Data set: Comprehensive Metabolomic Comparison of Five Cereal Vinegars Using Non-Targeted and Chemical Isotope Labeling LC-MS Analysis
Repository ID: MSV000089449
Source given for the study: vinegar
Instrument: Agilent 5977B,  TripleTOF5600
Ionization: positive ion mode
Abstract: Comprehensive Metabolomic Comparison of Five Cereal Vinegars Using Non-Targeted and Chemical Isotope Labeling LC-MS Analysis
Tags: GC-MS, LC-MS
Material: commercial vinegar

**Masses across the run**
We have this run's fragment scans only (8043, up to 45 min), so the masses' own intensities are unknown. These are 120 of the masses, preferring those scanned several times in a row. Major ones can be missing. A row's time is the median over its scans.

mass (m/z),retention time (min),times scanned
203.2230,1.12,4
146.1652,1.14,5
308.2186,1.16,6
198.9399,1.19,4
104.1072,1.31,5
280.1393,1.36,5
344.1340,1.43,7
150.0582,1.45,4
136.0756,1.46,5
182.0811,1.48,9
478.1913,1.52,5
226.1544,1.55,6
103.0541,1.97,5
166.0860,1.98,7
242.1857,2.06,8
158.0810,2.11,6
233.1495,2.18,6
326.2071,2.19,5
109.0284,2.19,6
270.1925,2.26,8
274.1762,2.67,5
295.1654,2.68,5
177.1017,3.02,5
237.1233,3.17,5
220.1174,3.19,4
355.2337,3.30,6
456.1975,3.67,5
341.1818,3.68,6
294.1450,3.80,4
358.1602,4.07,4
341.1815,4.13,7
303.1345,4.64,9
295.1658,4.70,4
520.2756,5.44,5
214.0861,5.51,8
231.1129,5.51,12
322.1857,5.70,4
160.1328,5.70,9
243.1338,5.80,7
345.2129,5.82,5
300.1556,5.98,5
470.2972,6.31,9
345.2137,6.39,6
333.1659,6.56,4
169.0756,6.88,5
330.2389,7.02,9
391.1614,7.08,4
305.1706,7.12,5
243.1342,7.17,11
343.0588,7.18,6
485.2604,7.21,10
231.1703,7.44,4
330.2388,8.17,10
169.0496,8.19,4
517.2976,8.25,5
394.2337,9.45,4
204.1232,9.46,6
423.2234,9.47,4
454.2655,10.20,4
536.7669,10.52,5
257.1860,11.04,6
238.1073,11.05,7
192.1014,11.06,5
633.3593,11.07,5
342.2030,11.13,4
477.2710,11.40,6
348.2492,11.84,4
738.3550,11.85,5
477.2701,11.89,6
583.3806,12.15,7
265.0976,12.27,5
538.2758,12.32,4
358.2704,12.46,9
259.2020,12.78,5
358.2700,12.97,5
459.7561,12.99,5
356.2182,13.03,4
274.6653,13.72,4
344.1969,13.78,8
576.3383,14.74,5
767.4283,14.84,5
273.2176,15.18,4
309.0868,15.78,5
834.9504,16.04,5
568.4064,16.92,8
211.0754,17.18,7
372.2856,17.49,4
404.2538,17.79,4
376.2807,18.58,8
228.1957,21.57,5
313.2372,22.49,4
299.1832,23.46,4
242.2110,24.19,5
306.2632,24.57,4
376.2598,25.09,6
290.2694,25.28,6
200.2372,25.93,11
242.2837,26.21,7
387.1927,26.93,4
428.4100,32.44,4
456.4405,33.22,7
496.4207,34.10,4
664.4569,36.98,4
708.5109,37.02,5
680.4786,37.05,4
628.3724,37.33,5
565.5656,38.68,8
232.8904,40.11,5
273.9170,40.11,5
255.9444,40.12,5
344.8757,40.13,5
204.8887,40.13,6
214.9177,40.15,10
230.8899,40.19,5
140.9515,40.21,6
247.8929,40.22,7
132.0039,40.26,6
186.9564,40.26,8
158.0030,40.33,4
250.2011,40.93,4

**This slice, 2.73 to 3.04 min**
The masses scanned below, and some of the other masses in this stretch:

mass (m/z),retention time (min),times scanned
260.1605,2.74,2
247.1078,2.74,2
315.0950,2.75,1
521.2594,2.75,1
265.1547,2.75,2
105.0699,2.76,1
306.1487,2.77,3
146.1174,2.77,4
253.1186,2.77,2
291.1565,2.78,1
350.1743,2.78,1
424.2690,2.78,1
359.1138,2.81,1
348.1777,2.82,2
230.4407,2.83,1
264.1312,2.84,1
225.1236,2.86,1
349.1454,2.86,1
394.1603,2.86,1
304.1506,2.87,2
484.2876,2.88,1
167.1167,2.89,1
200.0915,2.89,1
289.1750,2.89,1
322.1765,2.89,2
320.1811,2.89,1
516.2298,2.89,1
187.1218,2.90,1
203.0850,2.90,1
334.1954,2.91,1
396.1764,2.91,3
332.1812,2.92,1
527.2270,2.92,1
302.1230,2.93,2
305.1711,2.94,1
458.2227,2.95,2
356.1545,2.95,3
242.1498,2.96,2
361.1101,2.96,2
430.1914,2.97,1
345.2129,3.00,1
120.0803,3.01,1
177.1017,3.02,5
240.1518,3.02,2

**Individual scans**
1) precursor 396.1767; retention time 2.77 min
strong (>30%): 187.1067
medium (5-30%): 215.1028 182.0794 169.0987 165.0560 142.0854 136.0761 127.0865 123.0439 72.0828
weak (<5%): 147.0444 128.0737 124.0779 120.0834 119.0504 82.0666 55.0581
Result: The ion is C18H26N3O7+. A better scan would help confirm this.

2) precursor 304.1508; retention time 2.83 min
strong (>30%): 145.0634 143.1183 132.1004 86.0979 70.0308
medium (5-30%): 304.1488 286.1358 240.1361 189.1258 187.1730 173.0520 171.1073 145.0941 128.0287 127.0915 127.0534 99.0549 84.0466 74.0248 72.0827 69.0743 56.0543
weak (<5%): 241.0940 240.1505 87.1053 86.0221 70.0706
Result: Precursor loses CH2O2 + H2O to 240.1361. Fragments with one fitting formula: 143.1183 C7H15N2O+, 99.0549 C4H7N2O+.

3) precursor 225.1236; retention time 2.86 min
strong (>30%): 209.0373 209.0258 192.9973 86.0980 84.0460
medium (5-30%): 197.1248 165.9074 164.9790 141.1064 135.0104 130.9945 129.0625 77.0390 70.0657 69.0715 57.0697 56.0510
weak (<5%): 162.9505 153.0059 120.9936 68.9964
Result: Tentative composition C11H17N2O3+. A better scan would help confirm this. Much of the strong signal is not assigned to this ion.

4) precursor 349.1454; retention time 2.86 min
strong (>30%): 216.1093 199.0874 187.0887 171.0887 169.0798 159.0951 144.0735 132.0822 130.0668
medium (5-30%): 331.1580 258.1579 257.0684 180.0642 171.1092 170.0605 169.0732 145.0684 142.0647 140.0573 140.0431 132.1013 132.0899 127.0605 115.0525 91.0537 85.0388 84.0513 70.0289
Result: Fragments with one fitting formula: 142.0647 C10H8N+, 91.0537 C7H7+, 70.0289 C3H4NO+.

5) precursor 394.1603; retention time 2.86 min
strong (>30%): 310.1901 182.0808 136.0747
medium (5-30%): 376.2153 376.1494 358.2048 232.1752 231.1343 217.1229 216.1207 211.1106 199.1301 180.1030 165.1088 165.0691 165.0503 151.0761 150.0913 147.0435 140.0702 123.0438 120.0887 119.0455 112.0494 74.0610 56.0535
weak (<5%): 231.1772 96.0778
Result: C18H24N3O7+; most likely C18H23N3O7 as [M+H]+. No structure assigned.

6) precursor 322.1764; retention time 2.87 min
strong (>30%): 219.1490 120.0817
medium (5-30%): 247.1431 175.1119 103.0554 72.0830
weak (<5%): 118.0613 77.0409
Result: [M+H]+ of C16H23N3O4; probably Phe-Val-Gly, CC(C)C(NC(=O)C(N)Cc1ccccc1)C(=O)NCC(=O)O or a near isomer. Confidence 0.71. Likely class: Polypeptides.
Peak assignments: m/z 103.0554 C8H7+; m/z 120.0817 C8H10N+; m/z 175.1119 C12H15O+; m/z 219.1490 C13H19N2O+

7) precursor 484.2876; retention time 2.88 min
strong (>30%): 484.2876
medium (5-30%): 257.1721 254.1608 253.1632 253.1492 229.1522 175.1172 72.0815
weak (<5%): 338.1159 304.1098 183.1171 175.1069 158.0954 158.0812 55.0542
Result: Fragments with one fitting formula: 72.0815 C4H10N+, 55.0542 C4H7+.

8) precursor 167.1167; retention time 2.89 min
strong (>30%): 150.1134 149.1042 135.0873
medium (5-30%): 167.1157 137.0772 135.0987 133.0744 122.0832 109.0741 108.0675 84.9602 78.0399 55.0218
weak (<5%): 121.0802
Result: Tentative composition C9H15N2O+. A better scan would help confirm this. Much of the strong signal is not assigned to this ion.

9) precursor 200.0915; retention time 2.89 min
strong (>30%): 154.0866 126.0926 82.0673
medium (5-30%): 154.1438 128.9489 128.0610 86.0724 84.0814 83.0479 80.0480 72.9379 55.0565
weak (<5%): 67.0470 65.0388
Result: Tentative composition C9H14NO4+.

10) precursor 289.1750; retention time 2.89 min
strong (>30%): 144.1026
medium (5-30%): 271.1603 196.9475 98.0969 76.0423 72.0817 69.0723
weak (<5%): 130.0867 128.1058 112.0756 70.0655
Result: Candidate ion formulas, none certain: C13H25N2O5+, score 0.67. The first would be C13H24N2O5 as [M+H]+. If C13H25N2O5+: peaks explained: 144.1026 C7H14NO2+, 130.0867 C6H12NO2+, 98.0969 C6H12N+, 72.0817 C4H10N+, 70.0655 C4H8N+.

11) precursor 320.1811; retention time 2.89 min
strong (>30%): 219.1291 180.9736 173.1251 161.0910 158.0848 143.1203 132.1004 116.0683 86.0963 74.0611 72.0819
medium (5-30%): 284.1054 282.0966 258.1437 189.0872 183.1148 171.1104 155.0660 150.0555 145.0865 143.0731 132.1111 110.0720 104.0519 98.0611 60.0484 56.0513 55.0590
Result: Tentative composition C13H26N3O6+. This spectrum alone may not be enough to confirm it.

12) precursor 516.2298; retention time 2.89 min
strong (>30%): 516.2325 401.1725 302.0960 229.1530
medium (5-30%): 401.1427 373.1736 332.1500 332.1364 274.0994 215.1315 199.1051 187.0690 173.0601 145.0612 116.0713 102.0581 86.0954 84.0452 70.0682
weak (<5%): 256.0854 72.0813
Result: Fragments with one fitting formula: 145.0612 C5H9N2O3+, 116.0713 C5H10NO2+, 84.0452 C4H6NO+.

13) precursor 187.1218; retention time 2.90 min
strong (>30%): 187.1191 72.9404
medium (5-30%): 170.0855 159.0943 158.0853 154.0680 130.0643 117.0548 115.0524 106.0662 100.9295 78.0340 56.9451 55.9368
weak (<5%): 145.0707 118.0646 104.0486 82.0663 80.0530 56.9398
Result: Fragments with one fitting formula: 118.0646 C8H8N+, 117.0548 C5H9O3+, 78.0340 C5H4N+.

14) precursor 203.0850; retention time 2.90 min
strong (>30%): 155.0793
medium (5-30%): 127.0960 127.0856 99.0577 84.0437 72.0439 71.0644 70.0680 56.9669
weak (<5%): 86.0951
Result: Tentative composition C8H15N2O2S+. This spectrum alone may not be enough to confirm it. Much of the strong signal is not assigned to this ion.

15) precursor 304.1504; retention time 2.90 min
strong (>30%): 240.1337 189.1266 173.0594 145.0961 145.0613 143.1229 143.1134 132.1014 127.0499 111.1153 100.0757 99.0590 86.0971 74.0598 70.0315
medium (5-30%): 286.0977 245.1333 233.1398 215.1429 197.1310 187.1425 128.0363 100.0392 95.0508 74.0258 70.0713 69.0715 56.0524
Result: Tentative composition C12H22N3O6+. Confidence 0.58.
Peak assignments: m/z 74.0598 C3H8NO+; m/z 86.0971 C5H12N+; m/z 100.0392 C4H6NO2+; m/z 100.0757 C5H10NO+; m/z 127.0499 C5H7N2O2+; m/z 132.1014 C6H14NO2+; m/z 145.0613 C5H9N2O3+; m/z 173.0594 C11H9O2+; m/z 189.1266 C11H15N3+•; m/z 233.1398 C11H21O5+ (CHN3O lost); m/z 240.1337 C11H18N3O3+ (CH2O2 + H2O lost)
Chance of each structure for C12H21N3O6 [M+H]+: 10% Asp-Gly-Leu, CC(C)CC(NC(=O)CNC(=O)C(N)CC(=O)O)C(=O)O; 9% Asp-Gly-Ile, CCC(C)C(NC(=O)CNC(=O)C(N)CC(=O)O)C(=O)O; 8% Gly-Asp-Ile, CCC(C)C(NC(=O)C(CC(=O)O)NC(=O)CN)C(=O)O; 6% Gly-Asp-Leu, CC(C)CC(NC(=O)C(CC(=O)O)NC(=O)CN)C(=O)O; 3% Leu-Gly-Asp, CC(C)CC(N)C(=O)NCC(=O)NC(CC(=O)O)C(=O)O; 64% none of these

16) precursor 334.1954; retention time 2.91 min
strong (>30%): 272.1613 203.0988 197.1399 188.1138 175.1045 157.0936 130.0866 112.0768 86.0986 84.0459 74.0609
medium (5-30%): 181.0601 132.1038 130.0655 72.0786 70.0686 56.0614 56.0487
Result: Fragments with one fitting formula: 130.0866 C6H12NO2+, 130.0655 C9H8N+, 112.0768 C6H10NO+, 74.0609 C3H8NO+, 56.0487 C3H6N+.

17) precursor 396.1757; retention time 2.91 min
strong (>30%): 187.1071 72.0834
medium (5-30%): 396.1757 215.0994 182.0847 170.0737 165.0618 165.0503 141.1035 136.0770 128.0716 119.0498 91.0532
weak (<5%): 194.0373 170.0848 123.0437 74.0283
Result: [M+H]+ of C18H25N3O7; a weak lead is Asp-Val-Tyr, CC(C)C(NC(=O)C(N)CC(=O)O)C(=O)NC(Cc1ccc(O)cc1)C(=O)O or something close to it. Confidence 0.52.
Peak assignments: m/z 119.0498 C8H7O+; m/z 128.0716 C6H10NO2+; m/z 165.0503 C4H9N2O5+; m/z 170.0737 C12H10O+•; m/z 182.0847 C12H10N2+•; m/z 187.1071 C8H15N2O3+; m/z 396.1757 precursor
Chance of each structure for C18H25N3O7 [M+H]+: 40% Asp-Val-Tyr, CC(C)C(NC(=O)C(N)CC(=O)O)C(=O)NC(Cc1ccc(O)cc1)C(=O)O; 3% Val-Asp-Tyr, CC(C)C(N)C(=O)NC(CC(=O)O)C(=O)NC(Cc1ccc(O)cc1)C(=O)O; 57% none of these

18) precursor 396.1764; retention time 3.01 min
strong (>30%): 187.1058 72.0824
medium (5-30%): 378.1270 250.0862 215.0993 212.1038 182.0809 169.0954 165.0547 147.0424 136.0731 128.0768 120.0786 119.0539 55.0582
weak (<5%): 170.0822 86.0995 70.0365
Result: Tentative composition C18H26N3O7+. This spectrum alone may not be enough to confirm it. Much of the strong signal is not assigned to this ion.

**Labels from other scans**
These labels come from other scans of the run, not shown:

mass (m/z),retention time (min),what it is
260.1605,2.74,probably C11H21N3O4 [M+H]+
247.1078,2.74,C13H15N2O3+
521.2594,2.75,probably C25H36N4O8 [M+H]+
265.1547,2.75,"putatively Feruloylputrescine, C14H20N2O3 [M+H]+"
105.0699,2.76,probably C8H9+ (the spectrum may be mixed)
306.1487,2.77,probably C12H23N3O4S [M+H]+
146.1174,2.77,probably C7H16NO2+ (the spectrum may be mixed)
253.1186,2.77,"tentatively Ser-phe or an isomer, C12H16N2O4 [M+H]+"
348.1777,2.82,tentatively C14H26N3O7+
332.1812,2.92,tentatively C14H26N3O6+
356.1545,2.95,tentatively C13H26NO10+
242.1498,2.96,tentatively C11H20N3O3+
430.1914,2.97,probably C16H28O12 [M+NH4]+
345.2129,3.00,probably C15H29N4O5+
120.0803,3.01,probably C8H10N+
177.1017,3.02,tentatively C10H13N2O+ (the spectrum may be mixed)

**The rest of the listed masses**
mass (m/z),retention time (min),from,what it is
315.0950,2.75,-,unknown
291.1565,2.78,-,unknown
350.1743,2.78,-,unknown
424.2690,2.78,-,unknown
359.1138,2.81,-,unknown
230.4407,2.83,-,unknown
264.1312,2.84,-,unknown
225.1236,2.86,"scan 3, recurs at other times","tentatively C11H17N2O3+ (the spectrum may be mixed) (perhaps background, or a peak's tail)"
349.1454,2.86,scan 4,unknown
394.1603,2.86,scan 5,probably C18H23N3O7 [M+H]+
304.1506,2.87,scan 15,tentatively C12H22N3O6+
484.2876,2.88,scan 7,unknown
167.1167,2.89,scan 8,tentatively C9H15N2O+ (the spectrum may be mixed)
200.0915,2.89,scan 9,tentatively C9H14NO4+
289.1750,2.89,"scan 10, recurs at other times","unknown (perhaps background, or a peak's tail)"
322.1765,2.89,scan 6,"likely Phe-Val-Gly or an isomer, C16H23N3O4 [M+H]+"
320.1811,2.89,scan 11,tentatively C13H26N3O6+
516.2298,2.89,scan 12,unknown
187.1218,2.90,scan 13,unknown
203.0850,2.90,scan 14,tentatively C8H15N2O2S+ (the spectrum may be mixed)
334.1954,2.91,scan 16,unknown
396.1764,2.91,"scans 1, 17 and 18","tentatively Asp-Val-Tyr or an isomer, C18H25N3O7 [M+H]+"
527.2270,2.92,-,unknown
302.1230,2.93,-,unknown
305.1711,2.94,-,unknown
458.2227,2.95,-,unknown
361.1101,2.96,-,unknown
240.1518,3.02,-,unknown